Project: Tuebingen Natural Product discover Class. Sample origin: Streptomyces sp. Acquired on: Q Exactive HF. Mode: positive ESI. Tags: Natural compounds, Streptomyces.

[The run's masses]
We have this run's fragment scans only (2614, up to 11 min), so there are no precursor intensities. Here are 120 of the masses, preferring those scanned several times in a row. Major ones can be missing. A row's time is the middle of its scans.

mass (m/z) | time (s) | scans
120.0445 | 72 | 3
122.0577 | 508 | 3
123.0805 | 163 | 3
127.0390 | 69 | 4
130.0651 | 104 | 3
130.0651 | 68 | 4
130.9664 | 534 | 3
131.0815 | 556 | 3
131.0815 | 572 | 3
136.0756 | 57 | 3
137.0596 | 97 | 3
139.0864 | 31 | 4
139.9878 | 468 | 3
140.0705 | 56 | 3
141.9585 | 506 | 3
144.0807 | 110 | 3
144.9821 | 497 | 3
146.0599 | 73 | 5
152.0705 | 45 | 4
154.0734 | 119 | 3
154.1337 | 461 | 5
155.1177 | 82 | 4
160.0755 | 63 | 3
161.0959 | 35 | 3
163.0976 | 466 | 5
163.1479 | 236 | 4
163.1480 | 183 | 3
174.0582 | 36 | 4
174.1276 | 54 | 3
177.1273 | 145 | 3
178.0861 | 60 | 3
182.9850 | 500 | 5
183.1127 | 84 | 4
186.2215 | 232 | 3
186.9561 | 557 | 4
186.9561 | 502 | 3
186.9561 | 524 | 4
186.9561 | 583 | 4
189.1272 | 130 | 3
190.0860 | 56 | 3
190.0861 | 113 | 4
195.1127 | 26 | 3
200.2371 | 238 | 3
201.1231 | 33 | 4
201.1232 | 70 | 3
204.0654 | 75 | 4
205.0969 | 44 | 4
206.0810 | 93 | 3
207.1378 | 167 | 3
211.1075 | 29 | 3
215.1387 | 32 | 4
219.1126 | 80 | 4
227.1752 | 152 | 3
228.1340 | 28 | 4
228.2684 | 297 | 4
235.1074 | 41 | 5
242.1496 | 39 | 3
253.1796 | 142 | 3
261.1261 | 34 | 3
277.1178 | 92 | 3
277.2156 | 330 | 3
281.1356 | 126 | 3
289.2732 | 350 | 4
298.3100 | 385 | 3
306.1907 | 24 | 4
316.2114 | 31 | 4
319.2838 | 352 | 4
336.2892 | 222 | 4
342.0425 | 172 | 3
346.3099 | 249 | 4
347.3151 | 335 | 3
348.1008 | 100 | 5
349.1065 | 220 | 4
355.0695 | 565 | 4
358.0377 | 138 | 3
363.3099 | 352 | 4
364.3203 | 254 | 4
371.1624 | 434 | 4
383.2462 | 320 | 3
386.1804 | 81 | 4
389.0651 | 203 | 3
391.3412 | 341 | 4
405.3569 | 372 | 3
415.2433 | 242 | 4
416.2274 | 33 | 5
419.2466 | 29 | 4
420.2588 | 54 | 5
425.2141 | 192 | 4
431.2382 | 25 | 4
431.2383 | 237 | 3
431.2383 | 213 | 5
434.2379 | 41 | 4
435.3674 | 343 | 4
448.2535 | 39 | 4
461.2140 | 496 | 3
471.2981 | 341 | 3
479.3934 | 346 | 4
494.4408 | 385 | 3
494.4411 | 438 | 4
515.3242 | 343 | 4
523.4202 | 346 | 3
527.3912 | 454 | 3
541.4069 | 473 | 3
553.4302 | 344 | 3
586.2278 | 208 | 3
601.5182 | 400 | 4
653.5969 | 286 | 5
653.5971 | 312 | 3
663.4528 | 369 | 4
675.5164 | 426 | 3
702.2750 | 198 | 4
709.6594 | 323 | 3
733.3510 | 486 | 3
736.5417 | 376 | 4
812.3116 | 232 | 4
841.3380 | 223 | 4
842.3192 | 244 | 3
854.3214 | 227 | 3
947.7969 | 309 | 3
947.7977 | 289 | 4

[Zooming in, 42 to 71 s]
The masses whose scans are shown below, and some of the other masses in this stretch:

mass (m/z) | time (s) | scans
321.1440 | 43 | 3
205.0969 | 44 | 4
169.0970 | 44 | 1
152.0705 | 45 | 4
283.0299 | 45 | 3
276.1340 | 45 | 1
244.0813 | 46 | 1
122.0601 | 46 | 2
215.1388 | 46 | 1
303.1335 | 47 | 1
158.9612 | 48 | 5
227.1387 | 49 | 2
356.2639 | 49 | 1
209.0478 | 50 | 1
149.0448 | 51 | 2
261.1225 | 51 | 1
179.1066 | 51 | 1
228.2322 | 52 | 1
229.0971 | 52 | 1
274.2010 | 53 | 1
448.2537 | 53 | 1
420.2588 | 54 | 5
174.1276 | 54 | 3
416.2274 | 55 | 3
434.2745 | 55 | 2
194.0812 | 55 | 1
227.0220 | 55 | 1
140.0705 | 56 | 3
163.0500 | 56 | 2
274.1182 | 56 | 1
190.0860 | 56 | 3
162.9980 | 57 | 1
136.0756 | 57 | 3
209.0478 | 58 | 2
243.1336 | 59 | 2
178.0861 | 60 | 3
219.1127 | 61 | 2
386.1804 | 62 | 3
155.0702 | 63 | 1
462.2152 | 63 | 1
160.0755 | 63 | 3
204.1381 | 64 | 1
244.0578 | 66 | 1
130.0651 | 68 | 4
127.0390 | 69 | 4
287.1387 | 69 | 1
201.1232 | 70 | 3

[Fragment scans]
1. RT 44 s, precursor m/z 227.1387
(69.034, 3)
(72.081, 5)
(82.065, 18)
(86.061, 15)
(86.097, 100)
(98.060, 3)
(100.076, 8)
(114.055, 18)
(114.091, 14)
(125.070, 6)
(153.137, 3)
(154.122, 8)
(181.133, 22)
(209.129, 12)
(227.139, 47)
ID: Likely formula C11H18N2O3 ([M+H]+, ion C11H19N2O3+). Confidence 0.92.
Peak formulas, by exact mass: 227.139 precursor | 209.129 C11H17N2O2+ (H2O lost) | 181.133 C10H17N2O+ (CH2O2 lost) | 154.122 C9H16NO+ (C2H3NO2 lost) | 125.070 C6H9N2O+ (C5H10O2 lost) | 114.091 C6H12NO+ (C5H7NO2 lost) | 114.055 C5H8NO2+ (C6H11NO lost) | 100.076 C5H10NO+ (C6H9NO2 lost) | 86.097 C5H12N+ (C6H7NO3 lost) | 86.061 C4H8NO+ (C7H11NO2 lost) | 82.065 C5H8N+ (C6H11NO3 lost) | 72.081 C4H10N+ (C7H9NO3 lost)
Possible structures for C11H18N2O3 [M+H]+ (probability): CC(C)CC1NC(=O)C2C(O)CCN2C1=O, p=27% | cyclo(L-Leu-L-4-Hyp), CC(C)CC1NC(=O)C2CC(O)CN2C1=O, p=12% | cyclo(2-Hydroxy-Pro-Leu), CC(C)CC1NC(=O)C2(O)CCCN2C1=O, p=9% | CCC(C)C1NC(=O)C2C(O)CCN2C1=O, p=6% | CC(C)CC1N=C(O)C2CCC(O)N2C1=O, p=6% | other, p=40%

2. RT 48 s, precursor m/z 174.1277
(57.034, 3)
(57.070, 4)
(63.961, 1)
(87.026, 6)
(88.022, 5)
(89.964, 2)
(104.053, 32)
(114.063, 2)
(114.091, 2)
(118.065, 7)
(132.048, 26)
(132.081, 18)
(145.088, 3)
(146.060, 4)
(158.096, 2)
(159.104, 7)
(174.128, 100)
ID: Ion formula C12H16N+; adduct and structure open.

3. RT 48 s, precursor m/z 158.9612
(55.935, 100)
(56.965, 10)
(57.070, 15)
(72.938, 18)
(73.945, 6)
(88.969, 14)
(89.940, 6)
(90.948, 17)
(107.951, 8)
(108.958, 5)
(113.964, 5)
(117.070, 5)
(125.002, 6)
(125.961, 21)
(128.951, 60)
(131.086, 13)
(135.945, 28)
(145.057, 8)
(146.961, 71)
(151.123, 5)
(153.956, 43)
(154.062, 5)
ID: Reads as inorganic or metal-containing ion. Confidence 0.80.

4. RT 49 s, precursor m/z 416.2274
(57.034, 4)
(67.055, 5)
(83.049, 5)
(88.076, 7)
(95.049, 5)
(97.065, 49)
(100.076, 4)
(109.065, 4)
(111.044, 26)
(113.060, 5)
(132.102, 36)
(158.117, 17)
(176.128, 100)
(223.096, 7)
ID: Tentative composition C20H34NO8+. Confidence 0.84.
Peak formulas, by exact mass: 223.096 C12H15O4+ (C8H19NO4 lost) | 176.128 C8H18NO3+ | 158.117 C8H16NO2+ | 132.102 C6H14NO2+ | 113.060 C6H9O2+ | 111.044 C6H7O2+ | 109.065 C7H9O+ | 100.076 C5H10NO+ | 97.065 C6H9O+ | 95.049 C6H7O+ | 88.076 C4H10NO+ | 83.049 C5H7O+ | 67.055 C5H7+ | 57.034 C3H5O+

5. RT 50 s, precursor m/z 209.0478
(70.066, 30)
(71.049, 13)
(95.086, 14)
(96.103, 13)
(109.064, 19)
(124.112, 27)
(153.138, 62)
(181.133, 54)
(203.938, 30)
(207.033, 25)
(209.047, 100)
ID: Reads as inorganic or metal-containing ion. A better scan would help confirm this. Confidence 0.78.

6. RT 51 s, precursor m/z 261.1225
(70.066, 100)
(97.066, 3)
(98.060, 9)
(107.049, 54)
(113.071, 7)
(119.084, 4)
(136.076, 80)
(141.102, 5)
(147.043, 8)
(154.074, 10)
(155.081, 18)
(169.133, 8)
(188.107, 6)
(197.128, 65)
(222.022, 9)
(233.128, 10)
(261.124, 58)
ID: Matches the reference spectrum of cyclo(tyrosyl-prolyl). Formula C14H16N2O3, ion [M+H]+, structure O=C1C(Cc2ccc(O)cc2)N=C(O)C2CCCN12. Regioisomers cannot be ruled out by MS2.
Peak formulas, by exact mass: 261.124 precursor | 233.128 C13H17N2O2+ (CO lost) | 188.107 C12H14NO+ (C2H3NO2 lost) | 155.081 C7H11N2O2+ from *C1N=C(O)C2CCCN2C1=O | 154.074 C7H10N2O2+• | 147.043 C9H7O2+ (C5H10N2O lost) | 136.076 C8H10NO+ tyrosine immonium | 113.071 C5H9N2O+ (C9H8O2 lost) | 107.049 C7H7O+ hydroxybenzyl | 98.060 C5H8NO+ (C9H9NO2 lost) | 70.066 C4H8N+ pyrrolinium (proline/pyrrolidine immonium)

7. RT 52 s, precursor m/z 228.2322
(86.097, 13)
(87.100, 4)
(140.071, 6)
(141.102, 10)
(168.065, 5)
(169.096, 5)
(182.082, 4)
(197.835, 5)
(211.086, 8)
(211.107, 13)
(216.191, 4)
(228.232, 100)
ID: Tentative composition C14H30NO+.

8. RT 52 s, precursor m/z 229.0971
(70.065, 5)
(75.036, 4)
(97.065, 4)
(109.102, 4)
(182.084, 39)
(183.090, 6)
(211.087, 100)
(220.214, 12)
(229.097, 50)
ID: Likely formula C13H12N2O2 ([M+H]+, ion C13H13N2O2+). Confidence 0.91.
Peak formulas, by exact mass: 229.097 precursor | 211.087 C13H11N2O+ (H2O lost) | 182.084 C12H10N2+• | 70.065 C4H8N+ (C9H5NO2 lost)
Possible structures for C13H12N2O2 [M+H]+ (probability): 2-(2-aminoanilino)benzoic acid, Nc1ccccc1Nc1ccccc1C(=O)O, p=18% | 1-(9H-pyrido[3,4-b]indol-1-yl)ethane-1,2-diol, OCC(O)c1nccc2c1[nH]c1ccccc12, p=9% | 9-amino-1,2-dihydroacridine-1,2-diol, Nc1c2c(nc3ccccc13)C=CC(O)C2O, p=9% | other, p=64%

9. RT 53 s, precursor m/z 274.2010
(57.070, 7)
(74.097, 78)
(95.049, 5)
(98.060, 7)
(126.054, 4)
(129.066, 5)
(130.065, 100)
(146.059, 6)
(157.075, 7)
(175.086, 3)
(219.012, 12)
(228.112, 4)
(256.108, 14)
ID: Tentative composition C14H28NO4+. Confidence 0.81.
Peak formulas, by exact mass: 130.065 C9H8N+ | 98.060 C5H8NO+ (C9H20O3 lost) | 95.049 C6H7O+ | 74.097 C4H12N+ | 57.070 C4H9+

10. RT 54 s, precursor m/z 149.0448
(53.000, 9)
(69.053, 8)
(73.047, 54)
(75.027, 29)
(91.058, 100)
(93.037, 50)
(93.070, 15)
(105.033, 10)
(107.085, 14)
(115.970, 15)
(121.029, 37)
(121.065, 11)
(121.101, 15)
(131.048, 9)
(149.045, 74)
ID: Formula: undetermined. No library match.

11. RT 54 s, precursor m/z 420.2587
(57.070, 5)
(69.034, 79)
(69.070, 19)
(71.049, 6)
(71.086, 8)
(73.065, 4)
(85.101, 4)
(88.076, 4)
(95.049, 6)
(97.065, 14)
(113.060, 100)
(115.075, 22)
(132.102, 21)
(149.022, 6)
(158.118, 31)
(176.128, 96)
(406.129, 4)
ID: Ion formula C20H38NO8+; adduct and structure open. Confidence 0.96.
Peak formulas, by exact mass: 176.128 C8H18NO3+ | 158.118 C8H16NO2+ | 132.102 C6H14NO2+ | 115.075 C6H11O2+ | 113.060 C6H9O2+ | 97.065 C6H9O+ | 95.049 C6H7O+ | 88.076 C4H10NO+ | 85.101 C6H13+ | 71.086 C5H11+ | 71.049 C4H7O+ | 69.070 C5H9+ | 69.034 C4H5O+ | 57.070 C4H9+

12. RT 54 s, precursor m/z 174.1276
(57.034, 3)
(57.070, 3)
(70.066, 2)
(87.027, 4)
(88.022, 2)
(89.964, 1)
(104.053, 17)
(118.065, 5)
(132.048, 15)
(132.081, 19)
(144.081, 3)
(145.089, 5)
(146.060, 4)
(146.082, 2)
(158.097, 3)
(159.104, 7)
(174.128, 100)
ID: Ion formula C12H16N+; adduct and structure open.

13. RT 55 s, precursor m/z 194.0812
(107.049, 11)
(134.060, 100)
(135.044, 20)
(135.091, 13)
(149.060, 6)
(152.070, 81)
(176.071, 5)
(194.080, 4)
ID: Likely formula C10H11NO3 ([M+H]+, ion C10H12NO3+). Confidence 0.95.
Peak formulas, by exact mass: 194.080 precursor | 176.071 C10H10NO2+ (H2O lost) | 152.070 C8H10NO2+ (C2H2O lost) | 149.060 C9H9O2+ (CH3NO lost) | 135.044 C8H7O2+ (C2H5NO lost) | 134.060 C8H8NO+ (C2H4O2 lost) | 107.049 C7H7O+ (C3H5NO2 lost)
Possible structures for C10H11NO3 [M+H]+ (probability): N-[2-(4-Hydroxyphenyl)-2-oxoethyl]acetamide, CC(=O)NCC(=O)c1ccc(O)cc1, p=19% | N-acetyl-2-(4-hydroxyphenyl)acetamide, CC(=O)NC(=O)Cc1ccc(O)cc1, p=3% | other, p=78%

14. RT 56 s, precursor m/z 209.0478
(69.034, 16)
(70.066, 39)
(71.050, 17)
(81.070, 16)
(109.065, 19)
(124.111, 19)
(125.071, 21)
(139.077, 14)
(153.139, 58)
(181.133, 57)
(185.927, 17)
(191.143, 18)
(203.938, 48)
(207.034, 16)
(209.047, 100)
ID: Reads as inorganic or metal-containing ion. A better scan would help confirm this. Confidence 0.78.

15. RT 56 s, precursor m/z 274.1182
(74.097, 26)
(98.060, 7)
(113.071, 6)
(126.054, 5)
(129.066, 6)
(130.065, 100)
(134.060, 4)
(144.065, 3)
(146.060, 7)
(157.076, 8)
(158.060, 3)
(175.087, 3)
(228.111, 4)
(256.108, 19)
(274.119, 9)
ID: Likely formula C14H15N3O3 ([M+H]+, ion C14H16N3O3+). Confidence 0.97.
Peak formulas, by exact mass: 274.119 precursor | 256.108 C14H14N3O2+ (H2O lost) | 157.076 C10H9N2+ (C4H7NO3 lost) | 146.060 C9H8NO+ (C5H8N2O2 lost) | 130.065 C9H8N+ (C5H8N2O3 lost) | 129.066 C5H9N2O2+ (C9H7NO lost) | 126.054 C6H8NO2+ (C8H8N2O lost) | 113.071 C5H9N2O+ (C9H7NO2 lost) | 98.060 C5H8NO+ (C9H8N2O2 lost)
Possible structures for C14H15N3O3 [M+H]+ (probability): CC1NC(=O)C2CC3(O)c4ccccc4NC3N2C1=O, p=34% | CN1CC(=O)N2C3Nc4ccccc4C3C(O)C2C1=O, p=4% | other, p=62%

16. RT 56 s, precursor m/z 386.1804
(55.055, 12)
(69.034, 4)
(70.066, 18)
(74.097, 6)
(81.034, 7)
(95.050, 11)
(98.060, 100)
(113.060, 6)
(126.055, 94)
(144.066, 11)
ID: Ion formula C18H28NO8+; adduct and structure open. Confidence 0.99.
Peak formulas, by exact mass: 144.066 C6H10NO3+ | 126.055 C6H8NO2+ | 113.060 C6H9O2+ | 98.060 C5H8NO+ | 95.050 C6H7O+ | 81.034 C5H5O+ | 74.097 C4H12N+ | 70.066 C4H8N+ | 55.055 C4H7+

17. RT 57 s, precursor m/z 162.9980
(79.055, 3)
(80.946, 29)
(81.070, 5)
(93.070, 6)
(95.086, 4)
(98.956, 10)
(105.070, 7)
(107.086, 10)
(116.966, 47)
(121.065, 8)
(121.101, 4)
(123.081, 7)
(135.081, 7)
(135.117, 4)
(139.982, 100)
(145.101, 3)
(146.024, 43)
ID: Reads as inorganic or metal-containing ion. Confidence 0.80.

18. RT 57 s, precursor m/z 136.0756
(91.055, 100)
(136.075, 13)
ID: Ion formula C8H10NO+; adduct and structure open. Confidence 1.00.
Peak formulas, by exact mass: 136.075 precursor | 91.055 C7H7+ (CH3NO lost)

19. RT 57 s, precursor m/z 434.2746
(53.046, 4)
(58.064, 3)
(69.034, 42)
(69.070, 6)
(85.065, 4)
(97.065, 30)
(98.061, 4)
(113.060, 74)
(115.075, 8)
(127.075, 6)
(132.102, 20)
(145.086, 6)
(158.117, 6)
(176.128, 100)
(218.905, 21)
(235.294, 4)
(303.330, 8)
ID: Likely formula C21H39NO8 ([M+H]+, ion C21H40NO8+). Confidence 0.86. Likely class: Organooxygen compounds.
Peak formulas, by exact mass: 176.128 C8H18NO3+ | 158.117 C8H16NO2+ | 145.086 C7H13O3+ | 132.102 C6H14NO2+ | 127.075 C7H11O2+ | 115.075 C6H11O2+ | 113.060 C6H9O2+ | 98.061 C5H8NO+ | 97.065 C6H9O+ | 69.070 C5H9+ | 69.034 C4H5O+

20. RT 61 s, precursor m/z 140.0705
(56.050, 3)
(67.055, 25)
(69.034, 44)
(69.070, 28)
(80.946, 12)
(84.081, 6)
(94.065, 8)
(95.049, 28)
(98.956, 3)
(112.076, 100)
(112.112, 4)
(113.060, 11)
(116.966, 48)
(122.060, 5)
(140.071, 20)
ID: Ion formula C7H10NO2+; adduct and structure open. Confidence 1.00.
Peak formulas, by exact mass: 140.071 precursor | 122.060 C7H8NO+ (H2O lost) | 113.060 C6H9O2+ (HCN lost) | 112.076 C6H10NO+ (CO lost) | 95.049 C6H7O+ (CH3NO lost) | 94.065 C6H8N+ (CH2O2 lost) | 84.081 C5H10N+ (C2O2 lost) | 69.070 C5H9+ (C2HNO2 lost) | 69.034 C4H5O+ (C3H5NO lost) | 67.055 C5H7+ (C2H3NO2 lost)
Possible structures (probability): 5-methyl-6-oxopiperidine-2-carboxylic acid, CC1CCC(C(=O)O)NC1=O as [M+H-H2O]+, p=5% | 3,5-dimethyl-3H-pyridine-2,6-dione, CC1=CC(C)C(=O)NC1=O as [M+H]+, p=3% | CCC1=C(C)C(=O)NC1=O as [M+H]+, p=3% | other, p=89%

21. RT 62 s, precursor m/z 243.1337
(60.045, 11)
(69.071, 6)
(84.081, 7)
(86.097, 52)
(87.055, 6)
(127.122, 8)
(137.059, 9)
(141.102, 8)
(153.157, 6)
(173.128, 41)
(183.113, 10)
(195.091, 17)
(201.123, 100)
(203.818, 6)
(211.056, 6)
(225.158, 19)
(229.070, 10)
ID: Ion formula C11H19N2O4+; adduct and structure open. Confidence 0.99.
Peak formulas, by exact mass: 201.123 C9H17N2O3+ (C2H2O lost) | 183.113 C9H15N2O2+ (C2H4O2 lost) | 173.128 C8H17N2O2+ (C3H2O2 lost) | 141.102 C7H13N2O+ (C4H6O3 lost) | 127.122 C7H15N2+ (C4H4O4 lost) | 87.055 C3H7N2O+ (C8H12O3 lost) | 86.097 C5H12N+ (C6H7NO4 lost) | 84.081 C5H10N+ (C6H9NO4 lost) | 69.071 C5H9+ (C6H10N2O4 lost) | 60.045 C2H6NO+ (C9H13NO3 lost)

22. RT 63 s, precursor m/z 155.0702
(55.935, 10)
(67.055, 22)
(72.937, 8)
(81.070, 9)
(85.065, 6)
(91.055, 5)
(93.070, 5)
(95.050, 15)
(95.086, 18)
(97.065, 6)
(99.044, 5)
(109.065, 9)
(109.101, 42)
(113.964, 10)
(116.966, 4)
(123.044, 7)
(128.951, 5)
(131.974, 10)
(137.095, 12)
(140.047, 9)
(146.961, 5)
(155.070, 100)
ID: Ion formula C8H11O3+; adduct and structure open. Confidence 0.96.
Peak formulas, by exact mass: 155.070 precursor | 140.047 C7H8O3+• | 123.044 C7H7O2+ (CH4O lost) | 109.065 C7H9O+ (CH2O2 lost) | 99.044 C5H7O2+ (C3H4O lost) | 97.065 C6H9O+ (C2H2O2 lost) | 95.050 C6H7O+ (C2H4O2 lost) | 93.070 C7H9+ (CH2O3 lost) | 91.055 C7H7+ (CH2O2 + H2O lost) | 85.065 C5H9O+ (C3H2O2 lost) | 81.070 C6H9+ (C2H2O3 lost) | 67.055 C5H7+ (C3H4O3 lost)

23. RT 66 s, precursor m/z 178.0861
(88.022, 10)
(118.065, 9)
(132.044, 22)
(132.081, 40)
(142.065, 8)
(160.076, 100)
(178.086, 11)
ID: Likely formula C10H11NO2 ([M+H]+, ion C10H12NO2+). Confidence 0.90.
Peak formulas, by exact mass: 178.086 precursor | 160.076 C10H10NO+ (H2O lost) | 142.065 C10H8N+ (2 H2O lost) | 132.081 C9H10N+ (CH2O2 lost) | 132.044 C8H6NO+ (C2H6O lost) | 118.065 C8H8N+ (C2H4O2 lost)
Possible structures for C10H11NO2 [M+H]+ (probability): 3-(2-hydroxyethyl)-1,3-dihydroindol-2-one, O=C1Nc2ccccc2C1CCO, p=9% | 3-hydroxy-1,3,4,5-tetrahydro-1-benzazepin-2-one, O=C1Nc2ccccc2CCC1O, p=8% | 3a-Hydroxyfuroindoline, OC12CCOC1Nc1ccccc12, p=4% | CC1c2ccccc2NC(=O)C1O (in silico), p=3% | other, p=76%

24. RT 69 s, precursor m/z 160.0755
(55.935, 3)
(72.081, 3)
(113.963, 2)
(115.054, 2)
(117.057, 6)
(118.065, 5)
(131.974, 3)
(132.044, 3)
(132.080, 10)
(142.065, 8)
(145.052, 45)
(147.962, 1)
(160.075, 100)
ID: Elutes with scan 23, and the two masses fit one molecule, C10H11NO2, as [M+H]+ there and [M+H-H2O]+ here. So this ion is probably C10H10NO+.
Peak formulas, by exact mass: 160.075 precursor | 145.052 C9H7NO+• | 142.065 C10H8N+ (H2O lost) | 132.080 C9H10N+ (CO lost) | 132.044 C8H6NO+ (C2H4 lost) | 118.065 C8H8N+ (C2H2O lost) | 117.057 C8H7N+• | 115.054 C9H7+ (CH3NO lost)

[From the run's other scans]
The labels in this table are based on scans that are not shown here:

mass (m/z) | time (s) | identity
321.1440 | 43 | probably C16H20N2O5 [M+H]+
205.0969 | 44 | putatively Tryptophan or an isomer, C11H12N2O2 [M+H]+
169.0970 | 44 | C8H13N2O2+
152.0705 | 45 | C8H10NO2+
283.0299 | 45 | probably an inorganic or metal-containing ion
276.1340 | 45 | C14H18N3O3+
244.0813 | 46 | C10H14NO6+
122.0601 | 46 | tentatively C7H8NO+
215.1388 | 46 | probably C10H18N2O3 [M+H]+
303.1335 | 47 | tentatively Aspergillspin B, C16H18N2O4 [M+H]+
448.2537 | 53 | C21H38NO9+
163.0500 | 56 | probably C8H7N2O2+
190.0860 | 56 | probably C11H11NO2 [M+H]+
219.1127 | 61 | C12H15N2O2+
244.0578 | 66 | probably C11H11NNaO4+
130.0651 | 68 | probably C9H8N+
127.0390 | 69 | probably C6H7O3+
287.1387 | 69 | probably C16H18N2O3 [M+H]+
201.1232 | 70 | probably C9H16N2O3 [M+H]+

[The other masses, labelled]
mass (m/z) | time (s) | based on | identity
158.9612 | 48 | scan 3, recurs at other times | probably an inorganic or metal-containing ion (perhaps background, or a peak's tail)
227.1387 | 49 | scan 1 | probably C11H18N2O3 [M+H]+
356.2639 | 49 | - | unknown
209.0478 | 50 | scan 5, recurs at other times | probably an inorganic or metal-containing ion (perhaps background, or a peak's tail)
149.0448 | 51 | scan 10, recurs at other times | unknown (perhaps background, or a peak's tail)
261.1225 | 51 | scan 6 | putatively cyclo(tyrosyl-prolyl), C14H16N2O3 [M+H]+
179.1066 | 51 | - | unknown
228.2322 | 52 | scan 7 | tentatively C14H30NO+
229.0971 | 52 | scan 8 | probably C13H12N2O2 [M+H]+
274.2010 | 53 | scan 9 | tentatively C14H28NO4+
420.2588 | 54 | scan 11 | C20H38NO8+
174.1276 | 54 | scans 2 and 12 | probably C12H16N+
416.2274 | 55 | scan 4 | tentatively C20H34NO8+
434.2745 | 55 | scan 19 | probably C21H39NO8 [M+H]+
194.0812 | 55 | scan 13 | probably C10H11NO3 [M+H]+
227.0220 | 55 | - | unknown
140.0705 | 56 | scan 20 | C7H10NO2+
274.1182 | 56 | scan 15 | probably C14H15N3O3 [M+H]+
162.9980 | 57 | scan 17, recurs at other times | probably an inorganic or metal-containing ion (perhaps background, or a peak's tail)
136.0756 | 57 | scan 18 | C8H10NO+
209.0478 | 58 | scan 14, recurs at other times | probably an inorganic or metal-containing ion (perhaps background, or a peak's tail)
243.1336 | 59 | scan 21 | C11H19N2O4+
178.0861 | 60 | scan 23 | probably C10H11NO2 [M+H]+
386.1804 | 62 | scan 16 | C18H28NO8+
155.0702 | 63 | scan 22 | C8H11O3+
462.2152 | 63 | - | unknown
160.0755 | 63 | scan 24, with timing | probably [M+H-H2O]+ of the molecule that gives 178.0861 (C10H11NO2)
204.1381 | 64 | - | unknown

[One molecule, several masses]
- At 60 s, 2 masses probably come from one molecule, C10H11NO2: 178.0861 [M+H]+ and 160.0755 [M+H-H2O]+.